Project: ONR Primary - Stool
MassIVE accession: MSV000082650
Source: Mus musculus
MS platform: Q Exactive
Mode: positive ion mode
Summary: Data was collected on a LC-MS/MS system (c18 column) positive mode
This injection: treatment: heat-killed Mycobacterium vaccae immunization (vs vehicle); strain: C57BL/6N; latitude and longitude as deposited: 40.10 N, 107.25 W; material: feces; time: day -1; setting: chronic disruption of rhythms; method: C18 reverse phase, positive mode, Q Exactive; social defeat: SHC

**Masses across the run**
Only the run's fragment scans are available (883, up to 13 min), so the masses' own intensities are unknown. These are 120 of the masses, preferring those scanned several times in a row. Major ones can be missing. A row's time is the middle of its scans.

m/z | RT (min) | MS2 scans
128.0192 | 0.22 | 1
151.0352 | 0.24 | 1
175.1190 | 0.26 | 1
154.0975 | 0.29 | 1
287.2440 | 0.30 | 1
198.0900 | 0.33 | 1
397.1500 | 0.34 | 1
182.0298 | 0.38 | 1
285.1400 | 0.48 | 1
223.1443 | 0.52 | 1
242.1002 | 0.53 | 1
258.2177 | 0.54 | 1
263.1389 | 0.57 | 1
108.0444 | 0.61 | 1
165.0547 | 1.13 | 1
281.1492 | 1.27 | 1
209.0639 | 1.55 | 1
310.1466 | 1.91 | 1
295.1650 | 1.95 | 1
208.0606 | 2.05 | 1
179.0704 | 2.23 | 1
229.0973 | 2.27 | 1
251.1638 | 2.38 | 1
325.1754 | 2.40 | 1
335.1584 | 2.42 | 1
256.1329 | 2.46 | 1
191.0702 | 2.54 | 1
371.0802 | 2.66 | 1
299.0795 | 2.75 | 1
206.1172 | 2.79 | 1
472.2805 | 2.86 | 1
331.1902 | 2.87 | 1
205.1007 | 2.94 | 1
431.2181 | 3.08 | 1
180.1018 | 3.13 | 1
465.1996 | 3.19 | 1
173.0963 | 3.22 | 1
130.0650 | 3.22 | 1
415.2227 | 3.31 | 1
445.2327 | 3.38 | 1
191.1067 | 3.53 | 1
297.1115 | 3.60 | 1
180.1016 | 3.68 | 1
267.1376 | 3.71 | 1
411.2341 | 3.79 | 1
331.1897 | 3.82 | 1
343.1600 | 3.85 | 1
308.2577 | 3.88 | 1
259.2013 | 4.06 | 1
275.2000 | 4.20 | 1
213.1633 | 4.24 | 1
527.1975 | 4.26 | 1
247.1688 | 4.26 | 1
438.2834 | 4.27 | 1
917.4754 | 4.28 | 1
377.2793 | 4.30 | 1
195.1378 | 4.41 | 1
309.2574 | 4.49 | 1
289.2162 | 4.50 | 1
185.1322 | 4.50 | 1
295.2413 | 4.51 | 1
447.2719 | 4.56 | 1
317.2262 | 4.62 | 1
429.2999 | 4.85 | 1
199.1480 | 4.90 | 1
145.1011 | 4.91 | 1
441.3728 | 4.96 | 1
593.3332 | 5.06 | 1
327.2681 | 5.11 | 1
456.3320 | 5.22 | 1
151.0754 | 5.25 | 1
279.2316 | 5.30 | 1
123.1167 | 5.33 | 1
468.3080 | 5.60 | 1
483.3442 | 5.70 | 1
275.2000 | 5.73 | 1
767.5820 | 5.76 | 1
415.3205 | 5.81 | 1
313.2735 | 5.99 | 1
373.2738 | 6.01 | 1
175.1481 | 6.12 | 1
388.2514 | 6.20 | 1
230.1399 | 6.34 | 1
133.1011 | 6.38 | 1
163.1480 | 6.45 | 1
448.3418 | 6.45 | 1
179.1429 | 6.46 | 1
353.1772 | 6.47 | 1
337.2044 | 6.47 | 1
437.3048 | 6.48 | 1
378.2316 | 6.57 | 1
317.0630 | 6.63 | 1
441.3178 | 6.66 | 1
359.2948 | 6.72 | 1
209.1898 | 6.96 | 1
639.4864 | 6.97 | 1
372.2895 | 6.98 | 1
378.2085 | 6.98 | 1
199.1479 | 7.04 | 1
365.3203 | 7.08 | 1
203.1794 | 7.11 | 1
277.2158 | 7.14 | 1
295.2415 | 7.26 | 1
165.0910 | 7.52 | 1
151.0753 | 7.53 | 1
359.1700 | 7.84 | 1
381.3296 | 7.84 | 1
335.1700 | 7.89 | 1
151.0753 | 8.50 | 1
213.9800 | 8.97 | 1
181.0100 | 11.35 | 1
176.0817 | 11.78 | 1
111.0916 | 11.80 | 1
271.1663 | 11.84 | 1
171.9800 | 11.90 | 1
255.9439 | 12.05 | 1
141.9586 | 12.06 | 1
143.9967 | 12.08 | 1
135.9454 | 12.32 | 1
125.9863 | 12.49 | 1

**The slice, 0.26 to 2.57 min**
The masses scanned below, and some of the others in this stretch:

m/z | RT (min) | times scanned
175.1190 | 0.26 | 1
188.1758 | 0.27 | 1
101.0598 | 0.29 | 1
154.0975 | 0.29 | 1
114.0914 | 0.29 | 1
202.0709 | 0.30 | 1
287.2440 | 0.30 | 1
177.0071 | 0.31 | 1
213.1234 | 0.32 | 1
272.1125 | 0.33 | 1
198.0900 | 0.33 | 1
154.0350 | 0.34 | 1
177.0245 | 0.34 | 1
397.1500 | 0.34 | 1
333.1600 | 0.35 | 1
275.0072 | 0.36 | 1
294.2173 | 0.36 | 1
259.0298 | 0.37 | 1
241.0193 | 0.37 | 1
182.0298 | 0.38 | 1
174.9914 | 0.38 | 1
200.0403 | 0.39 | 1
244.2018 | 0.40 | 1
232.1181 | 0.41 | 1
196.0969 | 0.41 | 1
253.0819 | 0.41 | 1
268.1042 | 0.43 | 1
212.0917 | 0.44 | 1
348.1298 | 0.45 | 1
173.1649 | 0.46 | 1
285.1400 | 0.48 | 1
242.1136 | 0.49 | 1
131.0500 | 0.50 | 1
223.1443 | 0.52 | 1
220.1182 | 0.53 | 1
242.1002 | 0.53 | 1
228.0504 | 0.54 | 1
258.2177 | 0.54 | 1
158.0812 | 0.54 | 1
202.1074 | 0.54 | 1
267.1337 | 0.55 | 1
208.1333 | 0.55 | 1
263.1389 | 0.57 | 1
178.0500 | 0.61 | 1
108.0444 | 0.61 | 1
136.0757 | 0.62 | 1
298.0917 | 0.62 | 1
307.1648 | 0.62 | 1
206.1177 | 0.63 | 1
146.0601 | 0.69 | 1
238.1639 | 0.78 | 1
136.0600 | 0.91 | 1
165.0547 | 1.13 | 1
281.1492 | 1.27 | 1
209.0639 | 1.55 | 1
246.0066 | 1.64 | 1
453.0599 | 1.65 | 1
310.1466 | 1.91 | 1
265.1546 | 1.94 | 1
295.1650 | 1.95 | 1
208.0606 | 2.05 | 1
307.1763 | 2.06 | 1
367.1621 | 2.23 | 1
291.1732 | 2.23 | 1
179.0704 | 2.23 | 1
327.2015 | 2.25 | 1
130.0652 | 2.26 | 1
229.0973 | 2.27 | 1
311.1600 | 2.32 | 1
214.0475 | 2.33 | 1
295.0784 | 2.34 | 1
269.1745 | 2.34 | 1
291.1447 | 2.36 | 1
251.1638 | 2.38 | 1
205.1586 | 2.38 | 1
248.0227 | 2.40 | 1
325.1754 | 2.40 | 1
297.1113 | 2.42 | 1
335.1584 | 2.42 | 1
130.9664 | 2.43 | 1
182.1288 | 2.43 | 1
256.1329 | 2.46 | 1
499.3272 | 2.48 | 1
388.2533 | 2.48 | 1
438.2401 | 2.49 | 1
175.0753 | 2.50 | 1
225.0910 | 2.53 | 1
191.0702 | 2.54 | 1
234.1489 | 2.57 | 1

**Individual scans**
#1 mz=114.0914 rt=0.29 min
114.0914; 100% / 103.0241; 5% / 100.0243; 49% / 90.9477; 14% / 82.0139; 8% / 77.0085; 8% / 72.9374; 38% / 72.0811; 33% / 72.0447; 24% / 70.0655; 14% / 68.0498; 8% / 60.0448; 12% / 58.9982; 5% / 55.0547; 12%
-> Assigned ions: 72.0811 C4H10N+, 72.0447 C3H6NO+, 70.0655 C4H8N+, 68.0498 C4H6N+, 60.0448 C2H6NO+, 55.0547 C4H7+. Composition C6H12NO+; not identified further. May be an in-source fragment.

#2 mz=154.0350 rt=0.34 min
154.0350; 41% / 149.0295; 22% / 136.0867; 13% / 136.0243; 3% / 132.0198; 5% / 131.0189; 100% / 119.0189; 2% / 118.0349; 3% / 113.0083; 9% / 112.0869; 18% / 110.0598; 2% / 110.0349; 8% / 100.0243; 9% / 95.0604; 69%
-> Small ions: 110.0349 C4H4N3O+.

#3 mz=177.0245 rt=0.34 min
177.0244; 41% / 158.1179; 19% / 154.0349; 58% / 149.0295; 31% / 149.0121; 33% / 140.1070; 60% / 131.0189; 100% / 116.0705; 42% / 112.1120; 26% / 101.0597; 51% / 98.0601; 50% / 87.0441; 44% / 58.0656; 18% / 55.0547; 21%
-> Losses from the precursor: CO to 149.0295, CH2O2 to 131.0189.

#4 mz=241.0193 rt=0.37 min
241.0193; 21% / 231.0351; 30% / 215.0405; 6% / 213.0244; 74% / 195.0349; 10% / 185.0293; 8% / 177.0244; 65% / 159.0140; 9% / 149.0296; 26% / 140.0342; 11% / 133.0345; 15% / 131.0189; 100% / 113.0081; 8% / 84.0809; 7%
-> Losses from the precursor: CO to 213.0244.

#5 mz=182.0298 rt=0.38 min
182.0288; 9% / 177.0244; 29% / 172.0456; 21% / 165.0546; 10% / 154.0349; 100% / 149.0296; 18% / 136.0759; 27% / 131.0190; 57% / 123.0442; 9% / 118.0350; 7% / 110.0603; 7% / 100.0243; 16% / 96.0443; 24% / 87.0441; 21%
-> Losses from the precursor: CO to 154.0349.

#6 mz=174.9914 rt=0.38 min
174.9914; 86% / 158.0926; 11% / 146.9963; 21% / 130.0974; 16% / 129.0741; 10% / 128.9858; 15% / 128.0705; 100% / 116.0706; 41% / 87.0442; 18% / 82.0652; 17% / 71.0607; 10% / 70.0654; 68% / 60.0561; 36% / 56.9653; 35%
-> Losses from the precursor: CO to 146.9963, CH2O2 to 128.9858.

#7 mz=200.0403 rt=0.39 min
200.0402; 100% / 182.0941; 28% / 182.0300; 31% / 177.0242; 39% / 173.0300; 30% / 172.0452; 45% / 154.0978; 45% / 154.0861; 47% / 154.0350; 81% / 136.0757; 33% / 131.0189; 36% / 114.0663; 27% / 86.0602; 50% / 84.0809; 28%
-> Losses from the precursor: H2O to 182.0300, HCN to 173.0300, CO to 172.0452, CH2O2 to 154.0350.

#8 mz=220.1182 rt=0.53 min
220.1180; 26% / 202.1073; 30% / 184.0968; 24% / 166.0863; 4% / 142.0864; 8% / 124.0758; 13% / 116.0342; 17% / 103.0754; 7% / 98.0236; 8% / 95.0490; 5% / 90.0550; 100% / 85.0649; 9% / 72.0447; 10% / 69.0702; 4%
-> Assigned ions: 202.1073 C9H16NO4+, 184.0968 C9H14NO3+, 116.0342 C4H6NO3+, 90.0550 C3H8NO2+. Level 2: pantothenic acid | C9H17NO5 | [M+H]+ | CC(C)(CO)C(O)C(=O)NCCC(=O)O

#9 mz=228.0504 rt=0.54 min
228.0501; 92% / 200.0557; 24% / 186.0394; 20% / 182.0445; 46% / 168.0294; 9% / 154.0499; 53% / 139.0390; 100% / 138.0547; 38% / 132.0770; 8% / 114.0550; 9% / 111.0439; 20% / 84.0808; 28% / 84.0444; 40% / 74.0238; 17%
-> Fragments: 200.0557 C8H10NO5+, 182.0445 C8H8NO4+, 154.0499 C7H8NO3+, 139.0390 C7H7O3+, 138.0547 C7H8NO2+, 84.0444 C4H6NO+. Likely formula C9H9NO6 ([M+H]+, ion C9H10NO6+).

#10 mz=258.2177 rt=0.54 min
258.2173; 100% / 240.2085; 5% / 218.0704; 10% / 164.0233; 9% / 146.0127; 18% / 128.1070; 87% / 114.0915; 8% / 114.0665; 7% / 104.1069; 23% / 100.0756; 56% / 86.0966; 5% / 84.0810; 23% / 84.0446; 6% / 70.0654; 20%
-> Tentative composition C13H28N3O2+. Another ion of the same compound would help confirm this.

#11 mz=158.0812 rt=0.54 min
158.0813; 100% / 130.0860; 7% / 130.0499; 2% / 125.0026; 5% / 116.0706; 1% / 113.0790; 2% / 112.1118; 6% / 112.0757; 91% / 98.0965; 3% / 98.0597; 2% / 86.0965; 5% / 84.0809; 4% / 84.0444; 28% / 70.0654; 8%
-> Fragment formulas: 130.0860 C6H12NO2+, 112.0757 C6H10NO+, 86.0965 C5H12N+, 84.0809 C5H10N+, 84.0444 C4H6NO+, 70.0654 C4H8N+. Composition C7H12NO3+; not identified further. Class: Carboxylic acids and derivatives.
Possible structures (probability): 2-(ethylamino)pentanedioic acid, CCNC(CCC(=O)O)C(=O)O as [M+H-H2O]+, p=0.10; 1-ethyl-5-oxopyrrolidine-2-carboxylic acid, CCN1C(=O)CCC1C(=O)O as [M+H]+, p=0.06; other, p=0.84

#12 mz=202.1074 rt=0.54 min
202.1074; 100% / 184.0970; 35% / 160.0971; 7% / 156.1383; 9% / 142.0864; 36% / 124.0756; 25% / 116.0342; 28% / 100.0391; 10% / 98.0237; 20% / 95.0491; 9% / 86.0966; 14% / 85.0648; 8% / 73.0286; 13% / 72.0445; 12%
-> Elutes with scan 8, and the two masses fit one molecule, C9H17NO5, as [M+H]+ there and [M+H-H2O]+ here. So this ion is probably C9H16NO4+.

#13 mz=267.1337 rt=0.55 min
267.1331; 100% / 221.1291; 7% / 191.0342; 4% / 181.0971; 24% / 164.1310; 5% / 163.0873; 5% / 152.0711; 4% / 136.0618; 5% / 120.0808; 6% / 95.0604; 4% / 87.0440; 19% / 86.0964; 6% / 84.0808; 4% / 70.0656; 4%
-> Peaks explained: 221.1291 C12H17N2O2+, 181.0971 C9H13N2O2+, 87.0440 C4H7O2+, 86.0964 C5H12N+. Tentative composition C13H19N2O4+.

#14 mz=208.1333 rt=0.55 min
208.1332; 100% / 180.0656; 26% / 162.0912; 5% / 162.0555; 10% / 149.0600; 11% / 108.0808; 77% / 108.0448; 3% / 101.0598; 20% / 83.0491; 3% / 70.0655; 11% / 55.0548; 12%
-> Assigned ions: 108.0808 C7H10N+, 101.0598 C5H9O2+, 55.0548 C4H7+. Composition C12H18NO2+; not identified further.

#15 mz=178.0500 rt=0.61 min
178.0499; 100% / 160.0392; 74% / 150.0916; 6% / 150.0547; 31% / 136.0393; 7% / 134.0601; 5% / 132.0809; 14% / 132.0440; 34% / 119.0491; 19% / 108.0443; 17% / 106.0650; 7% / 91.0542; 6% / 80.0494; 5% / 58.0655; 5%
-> Fragment formulas: 160.0392 C9H6NO2+, 150.0547 C8H8NO2+, 132.0440 C8H6NO+, 119.0491 C8H7O+. Composition C9H8NO3+; not identified further.

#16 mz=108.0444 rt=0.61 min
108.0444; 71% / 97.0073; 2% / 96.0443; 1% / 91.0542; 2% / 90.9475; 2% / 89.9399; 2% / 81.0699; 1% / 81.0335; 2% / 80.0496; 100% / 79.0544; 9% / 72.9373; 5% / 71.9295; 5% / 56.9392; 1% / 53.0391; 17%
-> Composition C6H6NO+; not identified further.

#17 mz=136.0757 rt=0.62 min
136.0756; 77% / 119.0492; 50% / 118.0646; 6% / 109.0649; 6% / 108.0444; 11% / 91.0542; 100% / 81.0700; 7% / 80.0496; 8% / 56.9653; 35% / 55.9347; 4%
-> Assigned product ions: 119.0492 C8H7O+, 91.0542 C7H7+. Composition C8H10NO+; not identified further.

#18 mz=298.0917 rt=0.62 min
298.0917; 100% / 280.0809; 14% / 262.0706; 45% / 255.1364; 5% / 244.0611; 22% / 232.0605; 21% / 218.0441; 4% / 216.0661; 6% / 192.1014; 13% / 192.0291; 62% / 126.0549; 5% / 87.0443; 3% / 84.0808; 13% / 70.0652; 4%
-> Fragment formulas: 262.0706 C13H12NO5+, 244.0611 C13H10NO4+, 192.0291 C9H6NO4+. Likely formula C13H15NO7 ([M+H]+, ion C13H16NO7+).

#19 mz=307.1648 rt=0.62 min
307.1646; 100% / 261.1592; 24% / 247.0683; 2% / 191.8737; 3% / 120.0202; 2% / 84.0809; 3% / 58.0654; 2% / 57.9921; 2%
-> Fragment formulas: 261.1592 C15H21N2O2+, 84.0809 C5H10N+, 58.0654 C3H8N+, 57.9921 CNO2+. Composition C16H23N2O4+; not identified further.

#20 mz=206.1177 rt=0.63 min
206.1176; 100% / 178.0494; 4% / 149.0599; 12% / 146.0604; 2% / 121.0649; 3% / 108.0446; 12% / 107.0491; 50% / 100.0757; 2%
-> Likely formula C12H15NO2 ([M+H]+, ion C12H16NO2+).
Possible structures for C12H15NO2 [M+H]+ (probability): N-cyclopropyl-3-(4-hydroxyphenyl)propanamide, O=C(CCc1ccc(O)cc1)NC1CC1, p=0.46; other, p=0.54

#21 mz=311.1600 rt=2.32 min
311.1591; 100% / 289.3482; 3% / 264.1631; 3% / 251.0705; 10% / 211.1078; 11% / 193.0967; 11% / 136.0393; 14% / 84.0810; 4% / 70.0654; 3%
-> Formula candidates: C15H23N2O5+ 0.77. Top candidate: [M+H]+ of C15H22N2O5. Under C15H23N2O5+: fragment formulas: 211.1078 C10H15N2O3+, 193.0967 C10H13N2O2+, 136.0393 C7H6NO2+, 84.0810 C5H10N+.

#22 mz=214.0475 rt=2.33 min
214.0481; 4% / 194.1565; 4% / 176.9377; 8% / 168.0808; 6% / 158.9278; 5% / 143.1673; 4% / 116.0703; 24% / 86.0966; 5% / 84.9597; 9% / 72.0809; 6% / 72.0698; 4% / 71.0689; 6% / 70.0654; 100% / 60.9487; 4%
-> Tentative composition C10H9NNaO3+. Another ion of the same compound would help confirm this.

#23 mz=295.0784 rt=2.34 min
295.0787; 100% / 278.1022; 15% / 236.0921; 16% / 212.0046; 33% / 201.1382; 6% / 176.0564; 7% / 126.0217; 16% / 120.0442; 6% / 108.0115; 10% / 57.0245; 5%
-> Tentative composition C12H16NaO7+. Another ion of the same compound would help confirm this.

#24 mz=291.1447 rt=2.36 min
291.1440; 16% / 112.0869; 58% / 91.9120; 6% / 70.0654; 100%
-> Tentative composition C14H19N4O3+. A better scan would help confirm this.

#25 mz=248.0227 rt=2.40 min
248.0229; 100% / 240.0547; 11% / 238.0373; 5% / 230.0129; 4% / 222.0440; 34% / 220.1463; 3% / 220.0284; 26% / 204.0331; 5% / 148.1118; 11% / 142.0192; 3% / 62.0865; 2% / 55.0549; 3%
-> Likely calcium adduct ion: CaC10H10NO4+.

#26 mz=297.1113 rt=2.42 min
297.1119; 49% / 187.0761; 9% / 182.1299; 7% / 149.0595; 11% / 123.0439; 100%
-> Fragment formulas: 149.0595 C9H9O2+, 123.0439 C7H7O2+. Tentative composition C18H17O4+.

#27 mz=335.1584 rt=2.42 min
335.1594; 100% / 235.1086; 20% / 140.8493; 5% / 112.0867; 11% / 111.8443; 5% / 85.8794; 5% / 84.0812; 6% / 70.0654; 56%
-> Tentative composition C17H23N2O5+. A better scan would help confirm this.

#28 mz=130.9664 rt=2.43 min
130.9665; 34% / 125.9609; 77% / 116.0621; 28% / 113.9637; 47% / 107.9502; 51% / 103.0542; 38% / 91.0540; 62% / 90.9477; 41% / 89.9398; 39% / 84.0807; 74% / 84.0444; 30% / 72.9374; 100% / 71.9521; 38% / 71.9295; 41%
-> Likely inorganic or metal-containing ion.

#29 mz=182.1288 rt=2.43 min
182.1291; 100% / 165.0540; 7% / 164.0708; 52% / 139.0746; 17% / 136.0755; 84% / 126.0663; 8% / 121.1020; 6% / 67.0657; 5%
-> Fragment formulas: 136.0755 C8H10NO+, 126.0663 C5H8N3O+. Tentative composition C9H16N3O+.

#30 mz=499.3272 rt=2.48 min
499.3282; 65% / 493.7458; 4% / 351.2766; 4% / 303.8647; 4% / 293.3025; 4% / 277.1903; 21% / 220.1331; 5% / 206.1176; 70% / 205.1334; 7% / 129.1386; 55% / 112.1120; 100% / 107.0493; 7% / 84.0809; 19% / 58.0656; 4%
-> Fragments: 277.1903 C16H25N2O2+, 206.1176 C12H16NO2+, 129.1386 C7H17N2+, 112.1120 C7H14N+, 107.0493 C7H7O+, 84.0809 C5H10N+. Tentatively O=C(CCc1ccccc1O)NCCCNCCCCNCCCNC(=O)CCc1ccccc1O or a related isomer (C28H42N4O4, [M+H]+). Class: Phenols.
Possible structures for C28H42N4O4 [M+H]+ (probability): O=C(CCc1ccccc1O)NCCCNCCCCNCCCNC(=O)CCc1ccccc1O, p=0.17; NCCCNCCCCN(CCCNC(=O)CCc1ccc(O)cc1)C(=O)CCc1ccc(O)cc1 (in silico), p=0.07; O=C(CCc1ccc(O)cc1)NCCCNCCCCNCCCNC(=O)CCc1ccc(O)cc1, p=0.04; other, p=0.72

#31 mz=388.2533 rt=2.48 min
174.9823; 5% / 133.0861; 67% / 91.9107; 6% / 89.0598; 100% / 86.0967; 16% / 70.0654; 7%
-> Assigned ions: 133.0861 C6H13O3+, 89.0598 C4H9O2+. Likely Octaethylene glycol, OCCOCCOCCOCCOCCOCCOCCOCCO (C16H34O9, [M+NH4]+). Class: Organooxygen compounds.
Possible structures for C16H34O9 [M+NH4]+ (probability): Octaethylene glycol, OCCOCCOCCOCCOCCOCCOCCOCCO, p=0.88; other, p=0.12

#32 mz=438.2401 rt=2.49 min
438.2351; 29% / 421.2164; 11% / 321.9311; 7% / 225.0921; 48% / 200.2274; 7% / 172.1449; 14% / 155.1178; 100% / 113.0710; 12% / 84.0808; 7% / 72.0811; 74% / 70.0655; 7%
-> Assigned product ions: 225.0921 C15H13O2+, 172.1449 C8H18N3O+, 155.1178 C8H15N2O+, 72.0811 C4H10N+. Likely Lunarine, O=C1CCC23C=CC(=O)NCCCCNCCCNC(=O)C=Cc4ccc(c2c4)OC3C1 (C25H31N3O4, [M+H]+).
Possible structures for C25H31N3O4 [M+H]+ (probability): Lunarine, O=C1CCC23C=CC(=O)NCCCCNCCCNC(=O)C=Cc4ccc(c2c4)OC3C1, p=0.72; O=C1CCC23C=CC(=O)NCCCNCCCCNC(=O)C=Cc4ccc(c2c4)OC3C1, p=0.04; other, p=0.24

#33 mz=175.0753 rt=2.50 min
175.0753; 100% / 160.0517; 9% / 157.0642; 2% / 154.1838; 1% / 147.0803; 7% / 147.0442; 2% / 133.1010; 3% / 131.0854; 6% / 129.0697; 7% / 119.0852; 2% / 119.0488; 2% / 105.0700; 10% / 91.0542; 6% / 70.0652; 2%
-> Losses from the precursor: CO to 147.0803, C2H4 to 147.0442, CO2 to 131.0854, CH2O2 to 129.0697. Small ions: 131.0854 C10H11+, 129.0697 C10H9+, 119.0852 C9H11+, 105.0700 C8H9+, 91.0542 C7H7+.

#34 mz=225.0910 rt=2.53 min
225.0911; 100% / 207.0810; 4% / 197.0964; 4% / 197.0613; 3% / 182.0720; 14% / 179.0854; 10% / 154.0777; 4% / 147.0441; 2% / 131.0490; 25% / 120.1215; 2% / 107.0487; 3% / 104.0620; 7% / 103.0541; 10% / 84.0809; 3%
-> Losses from the precursor: H2O to 207.0810, CO to 197.0964, CH2O2 to 179.0854, C6H6 to 147.0441. Small ions: 103.0541 C8H7+, 84.0809 C5H10N+.

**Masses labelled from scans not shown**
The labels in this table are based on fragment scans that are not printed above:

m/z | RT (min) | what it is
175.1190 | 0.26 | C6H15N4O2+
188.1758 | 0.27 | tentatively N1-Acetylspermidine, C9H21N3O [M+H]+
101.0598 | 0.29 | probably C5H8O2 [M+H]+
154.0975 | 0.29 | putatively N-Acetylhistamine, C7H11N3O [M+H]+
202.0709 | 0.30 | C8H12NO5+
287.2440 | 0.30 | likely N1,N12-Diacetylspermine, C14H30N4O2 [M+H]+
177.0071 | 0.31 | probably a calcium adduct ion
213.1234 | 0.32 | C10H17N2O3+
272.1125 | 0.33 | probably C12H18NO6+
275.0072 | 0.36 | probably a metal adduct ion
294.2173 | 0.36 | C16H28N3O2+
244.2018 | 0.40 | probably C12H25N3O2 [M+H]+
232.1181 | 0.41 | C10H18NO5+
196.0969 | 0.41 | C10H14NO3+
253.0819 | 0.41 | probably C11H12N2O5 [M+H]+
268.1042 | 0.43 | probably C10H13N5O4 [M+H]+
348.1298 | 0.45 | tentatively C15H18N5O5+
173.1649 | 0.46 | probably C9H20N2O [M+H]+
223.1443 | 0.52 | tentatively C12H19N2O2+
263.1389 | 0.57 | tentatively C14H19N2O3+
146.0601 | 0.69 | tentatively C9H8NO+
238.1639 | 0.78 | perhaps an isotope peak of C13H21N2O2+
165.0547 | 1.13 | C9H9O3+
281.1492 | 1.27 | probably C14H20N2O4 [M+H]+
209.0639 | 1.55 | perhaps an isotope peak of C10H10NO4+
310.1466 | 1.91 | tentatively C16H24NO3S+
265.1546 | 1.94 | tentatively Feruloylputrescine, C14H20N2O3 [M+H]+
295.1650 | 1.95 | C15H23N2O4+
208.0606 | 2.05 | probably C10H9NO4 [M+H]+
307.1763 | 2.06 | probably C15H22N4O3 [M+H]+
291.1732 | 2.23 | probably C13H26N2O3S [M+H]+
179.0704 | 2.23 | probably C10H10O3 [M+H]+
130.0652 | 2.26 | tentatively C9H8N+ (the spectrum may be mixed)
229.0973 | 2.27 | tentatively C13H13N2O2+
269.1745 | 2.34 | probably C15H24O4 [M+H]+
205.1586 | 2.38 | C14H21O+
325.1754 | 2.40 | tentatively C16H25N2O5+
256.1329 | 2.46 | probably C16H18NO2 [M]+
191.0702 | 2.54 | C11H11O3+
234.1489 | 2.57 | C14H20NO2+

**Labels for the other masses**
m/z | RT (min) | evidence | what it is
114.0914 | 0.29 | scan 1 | probably C6H12NO+
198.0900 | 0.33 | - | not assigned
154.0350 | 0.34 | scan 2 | not assigned
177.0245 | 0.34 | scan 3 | not assigned
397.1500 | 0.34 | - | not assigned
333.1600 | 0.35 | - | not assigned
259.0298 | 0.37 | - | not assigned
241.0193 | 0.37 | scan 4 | not assigned
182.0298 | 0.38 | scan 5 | not assigned
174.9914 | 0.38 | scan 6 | not assigned
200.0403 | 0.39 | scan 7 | not assigned
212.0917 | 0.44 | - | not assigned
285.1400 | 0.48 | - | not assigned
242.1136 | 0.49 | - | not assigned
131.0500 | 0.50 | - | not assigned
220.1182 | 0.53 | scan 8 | putatively pantothenic acid, C9H17NO5 [M+H]+
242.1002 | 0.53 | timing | probably [M+Na]+ of the molecule that gives 220.1182 (putatively pantothenic acid)
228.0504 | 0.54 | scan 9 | probably C9H9NO6 [M+H]+
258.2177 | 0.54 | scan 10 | tentatively C13H28N3O2+
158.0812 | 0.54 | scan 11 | C7H12NO3+
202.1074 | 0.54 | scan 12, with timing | probably [M+H-H2O]+ of the molecule that gives 220.1182 (putatively pantothenic acid)
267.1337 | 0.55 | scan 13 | tentatively C13H19N2O4+
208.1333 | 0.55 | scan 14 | C12H18NO2+
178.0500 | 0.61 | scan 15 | C9H8NO3+
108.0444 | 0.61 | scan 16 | C6H6NO+
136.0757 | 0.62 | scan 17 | C8H10NO+
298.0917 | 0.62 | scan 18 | probably C13H15NO7 [M+H]+
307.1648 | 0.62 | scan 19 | C16H23N2O4+
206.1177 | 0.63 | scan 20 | probably C12H15NO2 [M+H]+
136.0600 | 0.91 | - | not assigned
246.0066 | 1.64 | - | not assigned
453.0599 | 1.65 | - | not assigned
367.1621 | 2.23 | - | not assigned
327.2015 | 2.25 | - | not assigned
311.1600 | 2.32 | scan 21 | not assigned
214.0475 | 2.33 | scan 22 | tentatively C10H9NNaO3+
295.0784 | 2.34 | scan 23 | tentatively C12H16NaO7+
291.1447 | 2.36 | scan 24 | tentatively C14H19N4O3+
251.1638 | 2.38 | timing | probably [M+H-H2O]+ of the molecule that gives 269.1745 (C15H24O4)
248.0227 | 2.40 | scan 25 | probably a calcium adduct ion
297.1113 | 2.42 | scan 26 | tentatively C18H17O4+
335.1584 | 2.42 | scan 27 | tentatively C17H23N2O5+
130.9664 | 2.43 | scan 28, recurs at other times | probably an inorganic or metal-containing ion (perhaps background, or a peak's tail)
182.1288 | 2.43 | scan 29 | tentatively C9H16N3O+
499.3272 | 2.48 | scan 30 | tentatively O=C(CCc1ccccc1O)NCCCNCCCCNCCCNC(=O)CCc1ccccc1O or an isomer, C28H42N4O4 [M+H]+
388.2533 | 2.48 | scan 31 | likely Octaethylene glycol, C16H34O9 [M+NH4]+, usually a lab contaminant
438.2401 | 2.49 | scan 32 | likely Lunarine, C25H31N3O4 [M+H]+
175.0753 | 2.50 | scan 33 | not assigned
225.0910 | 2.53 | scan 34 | not assigned

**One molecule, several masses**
- At 0.53 min, 3 masses probably come from one molecule, putatively pantothenic acid (C9H17NO5): 220.1182 [M+H]+, 242.1002 [M+Na]+ and 202.1074 [M+H-H2O]+.
- At 2.34 min, 2 masses probably come from one molecule, C15H24O4: 269.1745 [M+H]+ and 251.1638 [M+H-H2O]+.